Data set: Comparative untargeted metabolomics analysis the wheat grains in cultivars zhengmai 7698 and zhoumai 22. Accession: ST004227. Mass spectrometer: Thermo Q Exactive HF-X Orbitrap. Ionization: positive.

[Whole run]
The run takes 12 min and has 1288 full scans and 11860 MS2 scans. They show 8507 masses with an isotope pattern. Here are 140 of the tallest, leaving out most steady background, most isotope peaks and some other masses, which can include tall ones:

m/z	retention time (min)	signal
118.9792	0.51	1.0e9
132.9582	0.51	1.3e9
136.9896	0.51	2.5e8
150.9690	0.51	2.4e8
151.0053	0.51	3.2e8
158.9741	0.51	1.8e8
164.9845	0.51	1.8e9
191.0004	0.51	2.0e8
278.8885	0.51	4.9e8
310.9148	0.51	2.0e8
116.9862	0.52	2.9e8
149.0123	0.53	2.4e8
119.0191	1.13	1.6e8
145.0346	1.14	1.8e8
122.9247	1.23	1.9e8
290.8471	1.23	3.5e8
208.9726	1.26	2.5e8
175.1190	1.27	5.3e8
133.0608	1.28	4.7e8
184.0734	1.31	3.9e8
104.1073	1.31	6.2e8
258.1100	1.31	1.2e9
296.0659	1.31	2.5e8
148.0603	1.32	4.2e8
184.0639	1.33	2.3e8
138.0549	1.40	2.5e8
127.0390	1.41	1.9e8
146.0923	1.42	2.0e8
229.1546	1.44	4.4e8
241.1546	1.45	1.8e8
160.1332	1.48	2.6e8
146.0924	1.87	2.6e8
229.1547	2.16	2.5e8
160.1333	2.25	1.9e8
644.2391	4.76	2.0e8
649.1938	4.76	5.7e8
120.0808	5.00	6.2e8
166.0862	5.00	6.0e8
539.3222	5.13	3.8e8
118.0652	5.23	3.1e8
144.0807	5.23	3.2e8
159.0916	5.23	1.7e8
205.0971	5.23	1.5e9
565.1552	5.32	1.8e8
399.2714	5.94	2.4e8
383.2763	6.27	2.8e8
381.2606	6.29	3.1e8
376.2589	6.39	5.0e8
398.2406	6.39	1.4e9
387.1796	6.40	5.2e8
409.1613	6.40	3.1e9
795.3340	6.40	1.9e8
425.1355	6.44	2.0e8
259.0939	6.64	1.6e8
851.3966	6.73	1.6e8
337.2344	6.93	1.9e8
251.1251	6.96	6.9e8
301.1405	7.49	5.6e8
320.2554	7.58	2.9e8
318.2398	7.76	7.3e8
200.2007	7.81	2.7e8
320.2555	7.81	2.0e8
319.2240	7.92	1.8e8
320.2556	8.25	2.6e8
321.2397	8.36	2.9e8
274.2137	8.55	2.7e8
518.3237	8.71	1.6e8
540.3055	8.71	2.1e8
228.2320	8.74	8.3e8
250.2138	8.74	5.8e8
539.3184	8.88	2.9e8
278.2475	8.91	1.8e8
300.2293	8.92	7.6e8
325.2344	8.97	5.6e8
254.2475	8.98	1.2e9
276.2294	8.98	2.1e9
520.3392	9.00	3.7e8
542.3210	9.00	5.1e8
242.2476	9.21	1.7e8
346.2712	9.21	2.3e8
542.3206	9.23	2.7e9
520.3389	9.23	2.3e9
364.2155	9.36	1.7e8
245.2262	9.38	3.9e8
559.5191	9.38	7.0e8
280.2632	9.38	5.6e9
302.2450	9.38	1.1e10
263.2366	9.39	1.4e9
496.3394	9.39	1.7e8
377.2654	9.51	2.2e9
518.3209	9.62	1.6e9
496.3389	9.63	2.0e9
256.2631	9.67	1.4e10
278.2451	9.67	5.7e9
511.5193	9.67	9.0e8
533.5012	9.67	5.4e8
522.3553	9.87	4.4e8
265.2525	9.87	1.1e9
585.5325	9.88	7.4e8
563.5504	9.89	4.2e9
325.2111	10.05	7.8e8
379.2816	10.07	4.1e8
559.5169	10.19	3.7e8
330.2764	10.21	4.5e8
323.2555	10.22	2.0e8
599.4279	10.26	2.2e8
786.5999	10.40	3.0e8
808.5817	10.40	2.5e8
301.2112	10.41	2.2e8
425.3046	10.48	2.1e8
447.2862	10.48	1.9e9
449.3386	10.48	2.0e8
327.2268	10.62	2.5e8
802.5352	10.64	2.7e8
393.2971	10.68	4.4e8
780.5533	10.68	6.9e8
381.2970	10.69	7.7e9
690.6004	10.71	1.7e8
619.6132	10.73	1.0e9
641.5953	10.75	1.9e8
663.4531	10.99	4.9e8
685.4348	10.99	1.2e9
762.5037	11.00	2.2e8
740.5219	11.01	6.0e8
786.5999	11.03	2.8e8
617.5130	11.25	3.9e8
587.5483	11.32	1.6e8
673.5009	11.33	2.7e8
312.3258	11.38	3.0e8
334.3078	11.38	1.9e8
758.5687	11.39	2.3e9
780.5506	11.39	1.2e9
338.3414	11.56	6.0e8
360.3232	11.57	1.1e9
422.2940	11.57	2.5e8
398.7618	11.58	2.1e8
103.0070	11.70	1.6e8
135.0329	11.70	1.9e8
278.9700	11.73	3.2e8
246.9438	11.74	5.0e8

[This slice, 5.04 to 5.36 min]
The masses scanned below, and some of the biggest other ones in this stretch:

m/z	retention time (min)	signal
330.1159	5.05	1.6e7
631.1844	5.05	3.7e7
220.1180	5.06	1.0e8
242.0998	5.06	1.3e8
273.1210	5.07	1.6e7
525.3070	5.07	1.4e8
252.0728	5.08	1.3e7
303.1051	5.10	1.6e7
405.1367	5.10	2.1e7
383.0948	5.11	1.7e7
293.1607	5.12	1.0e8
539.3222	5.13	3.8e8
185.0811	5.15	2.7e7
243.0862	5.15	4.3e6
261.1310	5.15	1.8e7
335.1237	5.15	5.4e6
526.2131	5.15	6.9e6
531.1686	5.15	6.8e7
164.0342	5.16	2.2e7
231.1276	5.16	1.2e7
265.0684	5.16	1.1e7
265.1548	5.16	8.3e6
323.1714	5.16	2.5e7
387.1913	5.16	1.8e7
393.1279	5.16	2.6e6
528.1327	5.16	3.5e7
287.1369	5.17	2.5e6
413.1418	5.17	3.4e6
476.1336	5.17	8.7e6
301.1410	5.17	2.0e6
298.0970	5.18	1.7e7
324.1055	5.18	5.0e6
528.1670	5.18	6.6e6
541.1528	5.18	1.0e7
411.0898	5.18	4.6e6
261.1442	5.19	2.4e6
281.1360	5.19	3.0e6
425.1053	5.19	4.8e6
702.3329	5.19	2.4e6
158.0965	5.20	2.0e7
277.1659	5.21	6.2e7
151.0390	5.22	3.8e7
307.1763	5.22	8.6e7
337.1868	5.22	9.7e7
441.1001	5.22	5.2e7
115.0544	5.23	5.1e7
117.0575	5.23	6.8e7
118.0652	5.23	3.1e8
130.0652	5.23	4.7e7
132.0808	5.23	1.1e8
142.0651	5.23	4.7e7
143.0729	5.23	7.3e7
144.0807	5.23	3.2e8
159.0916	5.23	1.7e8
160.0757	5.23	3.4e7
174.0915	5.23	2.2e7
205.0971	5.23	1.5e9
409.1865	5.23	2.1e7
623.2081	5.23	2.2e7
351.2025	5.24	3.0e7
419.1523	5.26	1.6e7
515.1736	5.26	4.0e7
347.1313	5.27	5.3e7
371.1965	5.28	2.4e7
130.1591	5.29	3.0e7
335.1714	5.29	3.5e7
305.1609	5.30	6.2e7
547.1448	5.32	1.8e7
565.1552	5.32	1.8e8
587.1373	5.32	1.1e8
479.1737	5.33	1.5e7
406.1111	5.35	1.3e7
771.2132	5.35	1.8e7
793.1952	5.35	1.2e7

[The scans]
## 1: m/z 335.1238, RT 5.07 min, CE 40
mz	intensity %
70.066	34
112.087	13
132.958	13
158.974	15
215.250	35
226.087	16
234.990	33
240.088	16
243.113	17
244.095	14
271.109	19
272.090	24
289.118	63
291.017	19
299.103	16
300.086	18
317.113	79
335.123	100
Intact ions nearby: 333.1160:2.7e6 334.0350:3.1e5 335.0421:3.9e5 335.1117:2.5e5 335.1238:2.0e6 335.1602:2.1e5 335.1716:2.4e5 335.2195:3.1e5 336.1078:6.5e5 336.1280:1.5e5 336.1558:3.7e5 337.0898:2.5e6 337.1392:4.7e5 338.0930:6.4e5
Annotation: Ion C16H19N2O6+, likely [M+H]+ of C16H18N2O6; structure open. Confidence 0.77.
Fragment ions: m/z 335.123 C16H19N2O6+ (precursor) | m/z 317.113 C16H17N2O5+ | m/z 299.103 C16H15N2O4+ | m/z 289.118 C15H17N2O4+ | m/z 271.109 C15H15N2O3+ | m/z 244.095 C11H16O6+• | m/z 243.113 C14H15N2O2+ | m/z 240.088 C11H14NO5+ | m/z 226.087 C14H12NO2+ | m/z 70.066 C4H8N+

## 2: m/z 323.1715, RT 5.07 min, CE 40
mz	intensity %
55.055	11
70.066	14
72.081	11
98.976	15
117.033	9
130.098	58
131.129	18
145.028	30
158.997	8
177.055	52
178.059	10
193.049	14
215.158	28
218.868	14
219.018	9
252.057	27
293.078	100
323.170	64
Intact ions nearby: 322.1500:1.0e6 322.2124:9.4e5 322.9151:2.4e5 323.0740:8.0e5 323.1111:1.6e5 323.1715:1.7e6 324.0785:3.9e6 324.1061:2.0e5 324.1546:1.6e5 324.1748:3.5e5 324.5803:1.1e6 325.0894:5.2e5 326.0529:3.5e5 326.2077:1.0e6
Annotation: Low-mass fragments fit 131.129 C5H15N4+, 130.098 C5H12N3O+, 72.081 C4H10N+, 70.066 C4H8N+, 55.055 C4H7+.

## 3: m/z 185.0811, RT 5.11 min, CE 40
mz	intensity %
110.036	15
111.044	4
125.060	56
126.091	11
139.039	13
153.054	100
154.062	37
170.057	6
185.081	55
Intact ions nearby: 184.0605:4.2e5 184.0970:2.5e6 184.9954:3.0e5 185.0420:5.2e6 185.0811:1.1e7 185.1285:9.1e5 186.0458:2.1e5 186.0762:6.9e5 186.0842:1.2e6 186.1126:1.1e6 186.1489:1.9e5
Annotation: Neutral formula C9H12O4 ([M+H]+); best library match 3,4,5-Trimethoxyphenol, SMILES COc1cc(O)cc(OC)c1OC. Class: Benzenoids > Phenols.
Fragment ions: m/z 185.081 C9H13O4+ (precursor) | m/z 154.062 C8H10O3+• | m/z 153.054 C8H9O3+ | m/z 139.039 C7H7O3+ | m/z 125.060 C7H9O2+ | m/z 111.044 C6H7O2+ | m/z 110.036 C6H6O2+•

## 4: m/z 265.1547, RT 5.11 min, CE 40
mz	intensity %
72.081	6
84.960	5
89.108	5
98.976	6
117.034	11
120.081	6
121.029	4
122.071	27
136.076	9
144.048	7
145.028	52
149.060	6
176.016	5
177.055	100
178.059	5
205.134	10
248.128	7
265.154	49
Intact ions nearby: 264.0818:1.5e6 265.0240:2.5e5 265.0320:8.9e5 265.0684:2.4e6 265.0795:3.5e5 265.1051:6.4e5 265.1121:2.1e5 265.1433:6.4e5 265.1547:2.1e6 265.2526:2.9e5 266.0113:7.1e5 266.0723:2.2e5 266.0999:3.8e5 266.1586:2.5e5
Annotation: C14H20N2O3, [M+H]+: Feruloylputrescine or an isomer (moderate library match). C(=Cc1ccc(O)c(OC)c1)C(=O)NCCCCN. Compound class: Cinnamic acids and derivatives.
Fragment ions: m/z 265.154 C14H21N2O3+ (precursor) | m/z 248.128 C14H18NO3+ | m/z 177.055 C10H9O3+ | m/z 149.060 C9H9O2+ | m/z 145.028 C9H5O2+ | m/z 117.034 C8H5O+ | m/z 89.108 C4H13N2+ | m/z 72.081 C4H10N+

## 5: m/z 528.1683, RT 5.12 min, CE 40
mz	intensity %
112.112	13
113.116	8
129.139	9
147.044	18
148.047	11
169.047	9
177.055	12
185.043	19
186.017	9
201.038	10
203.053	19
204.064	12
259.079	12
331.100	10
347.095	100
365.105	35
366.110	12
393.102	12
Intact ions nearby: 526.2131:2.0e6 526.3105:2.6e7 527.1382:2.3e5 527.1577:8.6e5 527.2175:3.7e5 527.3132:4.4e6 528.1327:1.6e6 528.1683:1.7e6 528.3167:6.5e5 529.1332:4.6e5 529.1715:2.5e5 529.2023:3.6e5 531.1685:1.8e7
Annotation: Ion C21H31NNaO13+, likely [M+Na]+ of C21H31NO13; structure open. Confidence 0.95.
Fragment ions: m/z 393.102 C13H22NaO12+ | m/z 365.105 C12H22NaO11+ | m/z 347.095 C12H20NaO10+ | m/z 331.100 C12H20NaO9+ | m/z 259.079 C9H16NaO7+ | m/z 204.064 C9H11NNaO3+ | m/z 203.053 C6H12NaO6+ | m/z 201.038 C6H10NaO6+ | m/z 186.017 C8H5NNaO3+ | m/z 185.043 C6H10NaO5+ | m/z 177.055 C10H9O3+ | m/z 169.047 C6H10NaO4+ | m/z 147.044 C9H7O2+ | m/z 112.112 C7H14N+

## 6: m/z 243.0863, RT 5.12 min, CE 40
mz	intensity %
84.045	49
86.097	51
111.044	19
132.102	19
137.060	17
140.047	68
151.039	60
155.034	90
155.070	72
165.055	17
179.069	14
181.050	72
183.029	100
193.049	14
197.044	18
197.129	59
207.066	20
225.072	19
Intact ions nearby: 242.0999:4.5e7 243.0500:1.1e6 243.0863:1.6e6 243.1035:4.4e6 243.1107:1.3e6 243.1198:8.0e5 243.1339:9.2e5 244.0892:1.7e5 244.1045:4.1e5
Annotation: Low-mass fragments fit 111.044 C6H7O2+, 84.045 C4H6NO+. The spectrum may be mixed.

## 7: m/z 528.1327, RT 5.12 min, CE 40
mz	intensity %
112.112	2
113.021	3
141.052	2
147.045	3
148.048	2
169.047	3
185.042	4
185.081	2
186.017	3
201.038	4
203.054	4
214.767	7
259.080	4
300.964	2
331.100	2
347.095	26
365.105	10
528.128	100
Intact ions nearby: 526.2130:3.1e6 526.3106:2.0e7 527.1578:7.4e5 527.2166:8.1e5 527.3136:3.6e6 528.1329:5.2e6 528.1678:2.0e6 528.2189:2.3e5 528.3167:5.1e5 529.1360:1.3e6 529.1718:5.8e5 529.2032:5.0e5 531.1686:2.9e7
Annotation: Low-mass fragments fit 112.112 C7H14N+.

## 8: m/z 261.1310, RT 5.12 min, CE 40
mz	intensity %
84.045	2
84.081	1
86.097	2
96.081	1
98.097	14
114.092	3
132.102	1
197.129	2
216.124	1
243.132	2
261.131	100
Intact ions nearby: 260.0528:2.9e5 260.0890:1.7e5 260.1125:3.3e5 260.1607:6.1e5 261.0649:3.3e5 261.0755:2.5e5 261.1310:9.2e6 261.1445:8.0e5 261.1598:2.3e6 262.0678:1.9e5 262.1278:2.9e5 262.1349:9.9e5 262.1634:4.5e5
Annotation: Low-mass fragments fit 114.092 C6H12NO+, 98.097 C6H12N+, 86.097 C5H12N+, 84.081 C5H10N+, 84.045 C4H6NO+.

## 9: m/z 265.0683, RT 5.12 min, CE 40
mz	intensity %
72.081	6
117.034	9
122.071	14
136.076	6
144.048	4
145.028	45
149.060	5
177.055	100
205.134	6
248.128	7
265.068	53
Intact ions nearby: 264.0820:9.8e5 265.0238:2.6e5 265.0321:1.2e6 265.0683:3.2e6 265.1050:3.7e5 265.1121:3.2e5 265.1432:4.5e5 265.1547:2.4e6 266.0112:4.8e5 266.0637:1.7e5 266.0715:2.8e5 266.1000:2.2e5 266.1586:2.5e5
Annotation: Ion formula probably C11H14NaO6+. Possibly formed in the source. Confidence 0.79. The spectrum may be mixed.
Fragment ions: m/z 265.068 C11H14NaO6+ (precursor) | m/z 177.055 C10H9O3+ | m/z 149.060 C9H9O2+ | m/z 145.028 C9H5O2+ | m/z 117.034 C8H5O+

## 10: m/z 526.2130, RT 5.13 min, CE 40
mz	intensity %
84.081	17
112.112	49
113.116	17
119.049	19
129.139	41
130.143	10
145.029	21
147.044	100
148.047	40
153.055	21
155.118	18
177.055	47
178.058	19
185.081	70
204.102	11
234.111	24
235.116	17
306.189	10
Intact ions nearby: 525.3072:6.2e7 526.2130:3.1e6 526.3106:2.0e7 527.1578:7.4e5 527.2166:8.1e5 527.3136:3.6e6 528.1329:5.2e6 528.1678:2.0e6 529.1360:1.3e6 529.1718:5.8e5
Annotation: The ion is C21H36NO14+. Confidence 0.99.
Fragment ions: m/z 204.102 C12H14NO2+ | m/z 185.081 C9H13O4+ | m/z 177.055 C10H9O3+ | m/z 153.055 C8H9O3+ | m/z 147.044 C9H7O2+ | m/z 145.029 C9H5O2+ | m/z 119.049 C8H7O+

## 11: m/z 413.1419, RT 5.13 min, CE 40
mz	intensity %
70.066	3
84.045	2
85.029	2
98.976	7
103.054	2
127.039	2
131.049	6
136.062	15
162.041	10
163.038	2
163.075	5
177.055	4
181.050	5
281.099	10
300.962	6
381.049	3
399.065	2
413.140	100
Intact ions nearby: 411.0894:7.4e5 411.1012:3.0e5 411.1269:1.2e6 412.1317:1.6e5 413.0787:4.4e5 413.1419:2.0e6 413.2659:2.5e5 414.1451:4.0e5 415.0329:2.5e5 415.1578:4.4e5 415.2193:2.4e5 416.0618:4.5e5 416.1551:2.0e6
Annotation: [M+H]+ of C15H20N6O8; best candidate, uncertain: N6-Threonylcarbamoyladenosine, CC(O)C(NC(=O)Nc1ncnc2c1ncn2C1OC(CO)C(O)C1O)C(=O)O. Confidence 0.56. Class: Purine nucleosides.
Fragment ions: m/z 413.140 C15H21N6O8+ (precursor) | m/z 281.099 C9H17N2O8+ | m/z 181.050 C9H9O4+ | m/z 177.055 C10H9O3+ | m/z 163.075 C10H11O2+ | m/z 163.038 C7H5N3O2+• | m/z 162.041 C6H4N5O+ | m/z 131.049 C9H7O+ | m/z 127.039 C6H7O3+ | m/z 103.054 C8H7+ | m/z 85.029 C4H5O2+ | m/z 84.045 C4H6NO+ | m/z 70.066 C4H8N+
Chance of each structure for C15H20N6O8 [M+H]+: N6-Threonylcarbamoyladenosine, CC(O)C(NC(=O)Nc1ncnc2c1ncn2C1OC(CO)C(O)C1O)C(=O)O, p=0.56 | CC(O)C(NC(=O)Nc1ncnc2c1ncn2C1(CO)OCC(O)C1O)C(=O)O, p=0.05 | CC(O)C(NC(=O)Nc1ncnc2c1ncn2C1(O)COC(CO)C1O)C(=O)O, p=0.04 | CC(O)C(N)C(=O)OC(=O)Nc1ncnc2c1ncn2C1OC(CO)C(O)C1O, p=0.04 | not listed, p=0.31

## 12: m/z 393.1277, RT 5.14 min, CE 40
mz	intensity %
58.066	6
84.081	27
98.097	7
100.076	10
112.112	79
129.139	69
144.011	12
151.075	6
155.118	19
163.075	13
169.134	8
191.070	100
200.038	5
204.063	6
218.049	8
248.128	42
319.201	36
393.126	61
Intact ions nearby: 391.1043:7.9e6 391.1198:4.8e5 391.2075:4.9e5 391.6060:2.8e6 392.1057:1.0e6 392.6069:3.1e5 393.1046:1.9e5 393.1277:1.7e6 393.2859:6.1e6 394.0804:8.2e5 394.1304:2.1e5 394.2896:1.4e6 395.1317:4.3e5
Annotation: Ion formula probably C16H22N2NaO8+. Another ion of the same compound would help confirm this. Confidence 0.76. The spectrum may be mixed.
Fragment ions: m/z 393.126 C16H22N2NaO8+ (precursor) | m/z 248.128 C14H18NO3+ | m/z 204.063 C9H11NNaO3+ | m/z 191.070 C11H11O3+ | m/z 169.134 C9H17N2O+ | m/z 163.075 C10H11O2+ | m/z 155.118 C8H15N2O+ | m/z 151.075 C9H11O2+ | m/z 129.139 C7H17N2+ | m/z 112.112 C7H14N+ | m/z 100.076 C5H10NO+ | m/z 98.097 C6H12N+ | m/z 84.081 C5H10N+ | m/z 58.066 C3H8N+

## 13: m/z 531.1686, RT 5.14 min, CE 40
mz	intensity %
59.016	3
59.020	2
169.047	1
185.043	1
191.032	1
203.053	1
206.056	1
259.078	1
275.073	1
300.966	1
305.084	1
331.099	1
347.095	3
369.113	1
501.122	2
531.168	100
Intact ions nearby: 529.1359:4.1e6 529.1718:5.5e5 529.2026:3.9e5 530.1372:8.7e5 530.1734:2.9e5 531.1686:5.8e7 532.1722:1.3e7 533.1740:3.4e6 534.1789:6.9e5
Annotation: Ion C21H32NaO14+, likely [M+Na]+ of C21H32O14; structure open. Confidence 0.98.
Fragment ions: m/z 531.168 C21H32NaO14+ (precursor) | m/z 501.122 C19H26NaO14+ | m/z 347.095 C12H20NaO10+ | m/z 331.099 C12H20NaO9+ | m/z 305.084 C10H18NaO9+ | m/z 259.078 C9H16NaO7+ | m/z 206.056 C9H11NaO4+• | m/z 203.053 C6H12NaO6+ | m/z 191.032 C8H8NaO4+ | m/z 185.043 C6H10NaO5+ | m/z 169.047 C6H10NaO4+
Chance of each structure for C21H32O14 [M+Na]+: COc1cc(OC2OC(COC3OC(CO)C(O)C(O)C3O)C(O)C(O)C2O)cc(OC)c1OC (in silico), p=0.12 | not listed, p=0.88

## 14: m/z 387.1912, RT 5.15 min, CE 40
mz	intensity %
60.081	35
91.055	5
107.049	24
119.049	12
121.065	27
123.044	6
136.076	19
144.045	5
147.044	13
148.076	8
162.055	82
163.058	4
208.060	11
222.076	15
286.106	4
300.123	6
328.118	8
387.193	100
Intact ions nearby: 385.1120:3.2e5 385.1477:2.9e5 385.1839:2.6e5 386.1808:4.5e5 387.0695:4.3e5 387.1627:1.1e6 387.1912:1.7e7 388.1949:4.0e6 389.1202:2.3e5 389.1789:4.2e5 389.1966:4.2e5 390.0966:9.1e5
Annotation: Ion C21H27N2O5+, likely [M]+ of C21H27N2O5; structure open. Confidence 0.90.
Fragment ions: m/z 387.193 C21H27N2O5+ (precursor) | m/z 328.118 C18H18NO5+ | m/z 300.123 C17H18NO4+ | m/z 222.076 C11H12NO4+ | m/z 208.060 C10H10NO4+ | m/z 162.055 C9H8NO2+ | m/z 148.076 C9H10NO+ | m/z 147.044 C9H7O2+ | m/z 144.045 C9H6NO+ | m/z 136.076 C8H10NO+ | m/z 123.044 C7H7O2+ | m/z 121.065 C8H9O+ | m/z 119.049 C8H7O+ | m/z 107.049 C7H7O+ | m/z 91.055 C7H7+ | m/z 60.081 C3H10N+
Chance of each structure for C21H27N2O5 [M]+: C[N+](C)(C)C(Cc1ccc(O)cc1)C(=O)NC(Cc1ccc(O)cc1)C(=O)O (in silico), p=0.22 | not listed, p=0.78

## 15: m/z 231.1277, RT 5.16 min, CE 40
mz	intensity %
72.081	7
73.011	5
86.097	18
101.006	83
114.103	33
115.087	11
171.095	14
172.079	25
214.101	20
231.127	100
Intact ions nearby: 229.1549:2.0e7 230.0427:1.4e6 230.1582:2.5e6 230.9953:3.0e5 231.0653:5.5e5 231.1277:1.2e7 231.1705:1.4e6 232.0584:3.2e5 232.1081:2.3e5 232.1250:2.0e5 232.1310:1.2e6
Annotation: Ion C9H19N4OS+, likely [M+H]+ of C9H18N4OS; structure open. Confidence 0.99. Class: Carboxylic acids and derivatives.
Fragment ions: m/z 231.127 C9H19N4OS+ (precursor) | m/z 214.101 C9H16N3OS+ | m/z 172.079 C8H14NOS+ | m/z 171.095 C8H15N2S+ | m/z 115.087 C5H11N2O+ | m/z 114.103 C5H12N3+ | m/z 101.006 C4H5OS+ | m/z 86.097 C5H12N+ | m/z 73.011 C3H5S+ | m/z 72.081 C4H10N+
Chance of each structure for C9H18N4OS [M+H]+: CSC=CC(=O)NCCCCNC(=N)N (in silico), p=0.16 | CSC=CC(=O)NC(=N)NCCCCN (in silico), p=0.04 | not listed, p=0.80

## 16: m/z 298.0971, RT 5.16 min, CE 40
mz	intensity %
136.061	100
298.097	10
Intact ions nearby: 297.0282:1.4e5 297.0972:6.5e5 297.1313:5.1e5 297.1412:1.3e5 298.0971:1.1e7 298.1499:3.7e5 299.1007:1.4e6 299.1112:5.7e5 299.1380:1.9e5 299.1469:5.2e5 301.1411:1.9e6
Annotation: [M+H]+, C11H15N5O3S, c12ncn(C3OC(CSC)C(O)C3O)c1ncnc2N, 5'-methylthioadenosine [level 2] A positional isomer or stereoisomer could give the same spectrum. Compound class: Nucleosides, nucleotides, and analogues / 5-deoxyribonucleosides.
Fragment ions: m/z 298.097 C11H16N5O3S+ (precursor) | m/z 136.061 C5H6N5+ protonated adenine

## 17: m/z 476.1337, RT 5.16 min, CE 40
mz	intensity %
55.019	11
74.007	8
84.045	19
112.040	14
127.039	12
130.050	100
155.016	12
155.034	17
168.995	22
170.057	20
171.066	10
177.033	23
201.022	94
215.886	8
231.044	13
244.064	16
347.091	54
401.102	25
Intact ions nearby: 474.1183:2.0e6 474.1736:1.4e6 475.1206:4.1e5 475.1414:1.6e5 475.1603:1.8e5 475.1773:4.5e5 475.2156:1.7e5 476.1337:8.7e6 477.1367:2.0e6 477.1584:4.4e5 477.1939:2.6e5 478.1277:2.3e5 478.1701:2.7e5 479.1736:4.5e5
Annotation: Ion C18H26N3O10S+, likely [M+H]+ of C18H25N3O10S; structure open. Confidence 0.97. Class: Carboxylic acids and derivatives.
Fragment ions: m/z 401.102 C16H21N2O8S+ | m/z 347.091 C13H19N2O7S+ | m/z 244.064 C10H14NO4S+ | m/z 201.022 C8H9O4S+ | m/z 177.033 C5H9N2O3S+ | m/z 171.066 C8H11O4+ | m/z 170.057 C6H8N3O3+ | m/z 168.995 C7H5O3S+ | m/z 155.034 C7H7O4+ | m/z 155.016 C7H7O2S+ | m/z 130.050 C5H8NO3+ | m/z 127.039 C6H7O3+ | m/z 112.040 C5H6NO2+ | m/z 84.045 C4H6NO+ | m/z 74.007 C2H4NS+ | m/z 55.019 C3H3O+

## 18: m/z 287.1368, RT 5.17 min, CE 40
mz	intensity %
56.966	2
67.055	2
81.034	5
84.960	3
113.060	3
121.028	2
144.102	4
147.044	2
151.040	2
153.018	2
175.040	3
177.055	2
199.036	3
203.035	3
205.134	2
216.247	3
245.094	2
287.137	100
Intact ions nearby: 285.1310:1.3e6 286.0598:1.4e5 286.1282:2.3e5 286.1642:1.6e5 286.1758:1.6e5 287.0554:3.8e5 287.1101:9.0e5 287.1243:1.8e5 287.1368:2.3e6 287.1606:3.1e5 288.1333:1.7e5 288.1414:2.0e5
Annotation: Elutes with scan 4, and together they fit one molecule, C14H20N2O3, as [M+H]+ there and [M+Na]+ here. [M+Na]+ of C14H20N2O3, probably Feruloylputrescine, COc1cc(C=CC(=O)NCCCCN)ccc1O. Confidence 0.80. Class: Cinnamic acids and derivatives. Another ion of the same compound would help confirm this.
Fragment ions: m/z 287.137 C14H20N2NaO3+ (precursor) | m/z 205.134 C12H17N2O+ | m/z 199.036 C10H8NaO3+ | m/z 177.055 C10H9O3+ feruloyl acylium | m/z 175.040 C10H7O3+ | m/z 151.040 C8H7O3+ | m/z 147.044 C9H7O2+ coumaroyl acylium | m/z 144.102 C7H14NO2+ | m/z 121.028 C7H5O2+ | m/z 113.060 C6H9O2+ | m/z 81.034 C5H5O+ | m/z 67.055 C5H7+

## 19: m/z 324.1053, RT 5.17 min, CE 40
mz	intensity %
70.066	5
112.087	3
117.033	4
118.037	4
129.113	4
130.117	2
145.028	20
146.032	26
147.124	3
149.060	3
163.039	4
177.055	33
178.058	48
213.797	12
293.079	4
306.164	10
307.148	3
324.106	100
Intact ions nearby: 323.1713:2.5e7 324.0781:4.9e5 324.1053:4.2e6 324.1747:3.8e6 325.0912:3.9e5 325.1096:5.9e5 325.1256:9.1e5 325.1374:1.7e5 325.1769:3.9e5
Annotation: Low-mass fragments fit 147.124 C5H15N4O+, 129.113 C5H13N4+, 112.087 C5H10N3+, 70.066 C4H8N+. The spectrum may be mixed.

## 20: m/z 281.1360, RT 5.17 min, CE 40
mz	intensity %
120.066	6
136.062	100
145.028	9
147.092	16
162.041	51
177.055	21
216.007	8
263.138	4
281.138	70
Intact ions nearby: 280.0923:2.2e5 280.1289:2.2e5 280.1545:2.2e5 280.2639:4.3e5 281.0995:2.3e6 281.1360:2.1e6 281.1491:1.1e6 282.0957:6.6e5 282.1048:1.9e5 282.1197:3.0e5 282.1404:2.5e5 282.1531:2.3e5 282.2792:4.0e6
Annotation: Low-mass fragments fit 147.092 C9H11N2+, 120.066 C4H10NO3+. Candidate ion formulas, none certain: C11H17N6O3+, score 0.31. The spectrum may be mixed.

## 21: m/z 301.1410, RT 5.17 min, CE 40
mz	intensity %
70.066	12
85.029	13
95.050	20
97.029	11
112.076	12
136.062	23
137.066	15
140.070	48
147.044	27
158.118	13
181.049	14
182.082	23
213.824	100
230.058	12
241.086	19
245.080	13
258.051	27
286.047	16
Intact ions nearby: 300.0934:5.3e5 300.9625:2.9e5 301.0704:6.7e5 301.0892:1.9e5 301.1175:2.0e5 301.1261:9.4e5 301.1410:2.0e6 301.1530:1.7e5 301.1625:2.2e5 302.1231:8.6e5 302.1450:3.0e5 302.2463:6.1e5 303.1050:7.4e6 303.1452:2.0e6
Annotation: Low-mass fragments fit 158.118 C8H16NO2+, 136.062 C5H6N5+, 112.076 C6H10NO+, 97.029 C5H5O2+, 95.050 C6H7O+, 85.029 C4H5O2+, 70.066 C4H8N+. The spectrum may be mixed.

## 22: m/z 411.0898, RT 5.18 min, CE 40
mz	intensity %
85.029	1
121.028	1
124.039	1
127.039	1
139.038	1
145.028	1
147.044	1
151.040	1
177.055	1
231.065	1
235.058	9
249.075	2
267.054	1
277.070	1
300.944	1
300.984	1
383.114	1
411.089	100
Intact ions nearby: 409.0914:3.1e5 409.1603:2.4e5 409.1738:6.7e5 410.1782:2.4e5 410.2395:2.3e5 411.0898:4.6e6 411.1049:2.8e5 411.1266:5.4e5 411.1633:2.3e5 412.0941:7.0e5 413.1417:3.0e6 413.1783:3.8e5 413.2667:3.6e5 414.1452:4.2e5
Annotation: Ion C16H20NaO11+, likely [M+Na]+ of C16H20O11; structure open. Confidence 0.80.
Fragment ions: m/z 411.089 C16H20NaO11+ (precursor) | m/z 249.075 C11H14NaO5+ | m/z 235.058 C10H12NaO5+ | m/z 231.065 C13H11O4+ | m/z 177.055 C10H9O3+ | m/z 151.040 C8H7O3+ | m/z 147.044 C9H7O2+ | m/z 145.028 C9H5O2+ | m/z 139.038 C5H8NaO3+ | m/z 127.039 C6H7O3+ | m/z 121.028 C7H5O2+ | m/z 85.029 C4H5O2+

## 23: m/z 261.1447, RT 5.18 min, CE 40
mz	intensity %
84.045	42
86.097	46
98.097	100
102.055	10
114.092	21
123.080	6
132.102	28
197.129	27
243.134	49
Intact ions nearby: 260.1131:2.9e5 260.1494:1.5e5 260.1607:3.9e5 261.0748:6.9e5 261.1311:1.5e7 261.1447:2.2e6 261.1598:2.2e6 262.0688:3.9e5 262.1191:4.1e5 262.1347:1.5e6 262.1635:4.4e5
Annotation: Ion C11H21N2O5+, likely [M+H]+ of C11H20N2O5; structure open. Confidence 0.95.
Fragment ions: m/z 243.134 C11H19N2O4+ | m/z 197.129 C10H17N2O2+ | m/z 132.102 C6H14NO2+ | m/z 123.080 C8H11O+ | m/z 114.092 C6H12NO+ | m/z 102.055 C4H8NO2+ | m/z 98.097 C6H12N+ | m/z 86.097 C5H12N+ | m/z 84.045 C4H6NO+
Chance of each structure for C11H20N2O5 [M+H]+: CC(=O)NCCCCNC(CCC(=O)O)C(=O)O, p=0.06 | Glu-Leu, CC(C)CC(NC(=O)C(N)CCC(=O)O)C(=O)O, p=0.04 | not listed, p=0.90

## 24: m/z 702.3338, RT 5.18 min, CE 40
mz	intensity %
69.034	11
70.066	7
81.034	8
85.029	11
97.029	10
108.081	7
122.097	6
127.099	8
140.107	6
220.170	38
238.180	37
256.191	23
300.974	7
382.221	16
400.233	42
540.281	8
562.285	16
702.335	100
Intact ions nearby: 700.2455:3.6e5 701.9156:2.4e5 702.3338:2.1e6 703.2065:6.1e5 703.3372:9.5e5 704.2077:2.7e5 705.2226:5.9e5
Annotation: Precursor loses C6H10O5 to 540.281. Candidate ion formulas, none certain: C33H52NO15+, score 0.77. Under C33H52NO15+: assigned ions: 540.281 C27H42NO10+, 400.233 C20H34NO7+, 256.191 C14H26NO3+, 238.180 C14H24NO2+, 220.170 C14H22NO+, 97.029 C5H5O2+, 85.029 C4H5O2+, 81.034 C5H5O+, 69.034 C4H5O+.

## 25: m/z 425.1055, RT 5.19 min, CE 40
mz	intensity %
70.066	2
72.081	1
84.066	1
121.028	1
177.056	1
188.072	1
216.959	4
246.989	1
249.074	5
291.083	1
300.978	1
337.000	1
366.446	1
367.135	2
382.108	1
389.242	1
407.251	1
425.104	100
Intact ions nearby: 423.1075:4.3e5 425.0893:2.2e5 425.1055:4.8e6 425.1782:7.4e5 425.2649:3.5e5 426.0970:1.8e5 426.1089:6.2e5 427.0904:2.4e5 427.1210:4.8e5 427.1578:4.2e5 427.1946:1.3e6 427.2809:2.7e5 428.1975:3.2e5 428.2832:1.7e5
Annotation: Precursor loses C6H8O6 to 249.074. Low-mass fragments fit 72.081 C4H10N+, 70.066 C4H8N+.

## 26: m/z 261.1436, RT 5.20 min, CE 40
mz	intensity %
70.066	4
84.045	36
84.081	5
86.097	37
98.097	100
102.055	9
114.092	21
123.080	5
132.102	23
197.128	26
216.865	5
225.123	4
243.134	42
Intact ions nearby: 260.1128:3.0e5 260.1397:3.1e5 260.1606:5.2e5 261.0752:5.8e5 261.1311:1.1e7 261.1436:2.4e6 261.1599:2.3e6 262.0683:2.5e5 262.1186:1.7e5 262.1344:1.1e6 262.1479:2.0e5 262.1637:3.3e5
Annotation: Ion C11H21N2O5+, likely [M+H]+ of C11H20N2O5; structure open. Confidence 0.95. Class: Carboxylic acids and derivatives.
Fragment ions: m/z 243.134 C11H19N2O4+ | m/z 225.123 C11H17N2O3+ | m/z 197.128 C10H17N2O2+ | m/z 132.102 C6H14NO2+ | m/z 123.080 C8H11O+ | m/z 114.092 C6H12NO+ | m/z 102.055 C4H8NO2+ | m/z 98.097 C6H12N+ | m/z 86.097 C5H12N+ | m/z 84.081 C5H10N+ | m/z 84.045 C4H6NO+ | m/z 70.066 C4H8N+
Chance of each structure for C11H20N2O5 [M+H]+: CC(=O)NCCCCNC(CCC(=O)O)C(=O)O, p=0.06 | Glu-Leu, CC(C)CC(NC(=O)C(N)CCC(=O)O)C(=O)O, p=0.04 | not listed, p=0.90

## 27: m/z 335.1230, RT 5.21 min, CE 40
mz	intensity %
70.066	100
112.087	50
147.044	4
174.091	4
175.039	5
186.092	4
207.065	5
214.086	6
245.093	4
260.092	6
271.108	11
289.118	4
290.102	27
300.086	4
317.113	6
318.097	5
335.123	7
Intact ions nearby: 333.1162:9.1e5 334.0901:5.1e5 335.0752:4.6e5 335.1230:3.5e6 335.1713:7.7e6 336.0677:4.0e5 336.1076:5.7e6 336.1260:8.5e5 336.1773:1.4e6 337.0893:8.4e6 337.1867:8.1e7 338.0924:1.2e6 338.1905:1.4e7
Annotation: Ion formula probably C16H19N2O6+. Confidence 0.63. The spectrum may be mixed.
Fragment ions: m/z 335.123 C16H19N2O6+ (precursor) | m/z 318.097 C16H16NO6+ | m/z 317.113 C16H17N2O5+ | m/z 300.086 C16H14NO5+ | m/z 290.102 C15H16NO5+ | m/z 289.118 C15H17N2O4+ | m/z 271.108 C15H15N2O3+ | m/z 260.092 C14H14NO4+ | m/z 245.093 C13H13N2O3+ | m/z 214.086 C13H12NO2+ | m/z 207.065 C11H11O4+ | m/z 186.092 C12H12NO+ | m/z 175.039 C10H7O3+ | m/z 174.091 C11H12NO+ | m/z 147.044 C9H7O2+ | m/z 70.066 C4H8N+

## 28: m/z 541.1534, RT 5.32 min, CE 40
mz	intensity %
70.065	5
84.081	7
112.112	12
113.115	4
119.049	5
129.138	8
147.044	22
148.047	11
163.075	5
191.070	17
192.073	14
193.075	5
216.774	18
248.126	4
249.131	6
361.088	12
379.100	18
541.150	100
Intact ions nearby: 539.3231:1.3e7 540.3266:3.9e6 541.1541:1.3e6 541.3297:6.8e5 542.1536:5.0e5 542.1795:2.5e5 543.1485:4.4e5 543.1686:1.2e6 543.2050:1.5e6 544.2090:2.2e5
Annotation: Precursor loses C6H10O5 to 379.100. Low-mass fragments fit 129.138 C7H17N2+, 112.112 C7H14N+, 84.081 C5H10N+, 70.065 C4H8N+.

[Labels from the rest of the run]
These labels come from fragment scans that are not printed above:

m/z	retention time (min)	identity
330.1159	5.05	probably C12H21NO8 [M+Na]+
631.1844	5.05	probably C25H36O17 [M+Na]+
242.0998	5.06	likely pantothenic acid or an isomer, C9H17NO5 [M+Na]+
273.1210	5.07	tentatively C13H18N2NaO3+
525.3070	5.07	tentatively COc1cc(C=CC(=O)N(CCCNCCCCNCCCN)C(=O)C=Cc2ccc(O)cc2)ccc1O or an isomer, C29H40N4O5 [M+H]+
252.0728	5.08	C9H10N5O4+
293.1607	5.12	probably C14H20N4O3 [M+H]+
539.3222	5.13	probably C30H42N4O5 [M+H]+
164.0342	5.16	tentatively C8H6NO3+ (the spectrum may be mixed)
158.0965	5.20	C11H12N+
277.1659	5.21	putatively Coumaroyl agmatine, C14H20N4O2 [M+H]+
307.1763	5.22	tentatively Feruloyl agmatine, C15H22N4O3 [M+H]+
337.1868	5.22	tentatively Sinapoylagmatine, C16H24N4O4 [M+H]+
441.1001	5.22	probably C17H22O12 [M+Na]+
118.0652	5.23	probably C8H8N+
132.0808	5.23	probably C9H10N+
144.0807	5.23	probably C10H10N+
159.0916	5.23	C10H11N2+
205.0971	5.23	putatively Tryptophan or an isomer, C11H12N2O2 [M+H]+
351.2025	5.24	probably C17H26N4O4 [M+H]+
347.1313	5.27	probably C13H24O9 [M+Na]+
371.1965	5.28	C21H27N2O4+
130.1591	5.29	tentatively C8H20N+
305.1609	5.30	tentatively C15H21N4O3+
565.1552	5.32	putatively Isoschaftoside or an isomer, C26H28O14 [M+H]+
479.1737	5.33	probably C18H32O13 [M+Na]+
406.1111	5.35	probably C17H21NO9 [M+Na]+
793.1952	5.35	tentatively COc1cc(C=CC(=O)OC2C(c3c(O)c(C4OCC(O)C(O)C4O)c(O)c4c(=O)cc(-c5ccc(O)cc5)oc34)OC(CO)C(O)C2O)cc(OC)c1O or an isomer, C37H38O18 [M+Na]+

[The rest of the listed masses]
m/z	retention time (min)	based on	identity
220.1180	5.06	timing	probably [M+H]+ of the molecule that gives 242.0998 (likely pantothenic acid or an isomer)
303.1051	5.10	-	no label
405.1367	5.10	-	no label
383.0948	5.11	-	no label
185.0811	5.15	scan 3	putatively 3,4,5-Trimethoxyphenol, C9H12O4 [M+H]+
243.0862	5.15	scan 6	no label
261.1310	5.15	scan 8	no label
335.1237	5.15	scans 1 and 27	probably C16H18N2O6 [M+H]+
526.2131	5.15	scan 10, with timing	probably [M+NH4]+ of the molecule that gives 531.1686 (C21H32O14)
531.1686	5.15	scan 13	probably C21H32O14 [M+Na]+
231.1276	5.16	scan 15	probably C9H18N4OS [M+H]+
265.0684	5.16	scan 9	tentatively C11H14NaO6+ (the spectrum may be mixed)
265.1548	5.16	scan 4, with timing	probably [M+H]+ of the molecule that gives 287.1369 (likely Feruloylputrescine)
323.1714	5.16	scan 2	no label
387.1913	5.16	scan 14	probably C21H27N2O5 [M]+
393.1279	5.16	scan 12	tentatively C16H22N2NaO8+ (the spectrum may be mixed)
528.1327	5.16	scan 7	no label
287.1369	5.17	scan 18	likely Feruloylputrescine, C14H20N2O3 [M+Na]+
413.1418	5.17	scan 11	tentatively N6-Threonylcarbamoyladenosine, C15H20N6O8 [M+H]+
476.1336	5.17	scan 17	probably C18H25N3O10S [M+H]+
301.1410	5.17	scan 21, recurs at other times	no label (perhaps background, or a peak's tail)
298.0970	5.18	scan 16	putatively 5'-methylthioadenosine, C11H15N5O3S [M+H]+
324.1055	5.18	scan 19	no label
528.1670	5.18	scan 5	probably C21H31NO13 [M+Na]+
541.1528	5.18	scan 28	no label
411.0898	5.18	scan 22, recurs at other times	probably C16H20O11 [M+Na]+ (perhaps background, or a peak's tail)
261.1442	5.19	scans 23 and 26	probably C11H20N2O5 [M+H]+
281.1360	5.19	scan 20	no label
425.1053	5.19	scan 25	no label
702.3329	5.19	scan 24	no label
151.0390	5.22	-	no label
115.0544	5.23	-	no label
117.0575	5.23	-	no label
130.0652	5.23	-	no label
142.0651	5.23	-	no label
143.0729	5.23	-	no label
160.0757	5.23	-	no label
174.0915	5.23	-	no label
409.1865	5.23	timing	probably [2M+H]+ of the molecule that gives 205.0971 (putatively Tryptophan or an isomer)
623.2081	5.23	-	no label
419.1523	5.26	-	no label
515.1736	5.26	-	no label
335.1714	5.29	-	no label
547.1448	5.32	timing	probably [M+H-H2O]+ of the molecule that gives 565.1552 (putatively Isoschaftoside or an isomer)
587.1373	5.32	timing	probably [M+Na]+ of the molecule that gives 565.1552 (putatively Isoschaftoside or an isomer)
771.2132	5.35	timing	probably [M+H]+ of the molecule that gives 793.1952 (C37H38O18)

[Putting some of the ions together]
- At 5.06 min, 2 masses probably come from one molecule, likely pantothenic acid or an isomer (C9H17NO5): 242.0998 [M+Na]+ and 220.1180 [M+H]+.
- At 5.15 min, 2 masses probably come from one molecule, C21H32O14: 531.1686 [M+Na]+ and 526.2131 [M+NH4]+.
- At 5.17 min, 2 masses probably come from one molecule, likely Feruloylputrescine (C14H20N2O3): 287.1369 [M+Na]+ and 265.1548 [M+H]+.
- At 5.23 min, 2 masses probably come from one molecule, putatively Tryptophan or an isomer (C11H12N2O2): 205.0971 [M+H]+ and 409.1865 [2M+H]+.
- At 5.32 min, 3 masses probably come from one molecule, putatively Isoschaftoside or an isomer (C26H28O14): 565.1552 [M+H]+, 587.1373 [M+Na]+ and 547.1448 [M+H-H2O]+.
- At 5.35 min, 2 masses probably come from one molecule, tentatively COc1cc(C=CC(=O)OC2C(c3c(O)c(C4OCC(O)C(O)C4O)c(O)c4c(=O)cc(-c5ccc(O)cc5)oc34)OC(CO)C(O)C2O)cc(OC)c1O or an isomer (C37H38O18): 793.1952 [M+Na]+ and 771.2132 [M+H]+.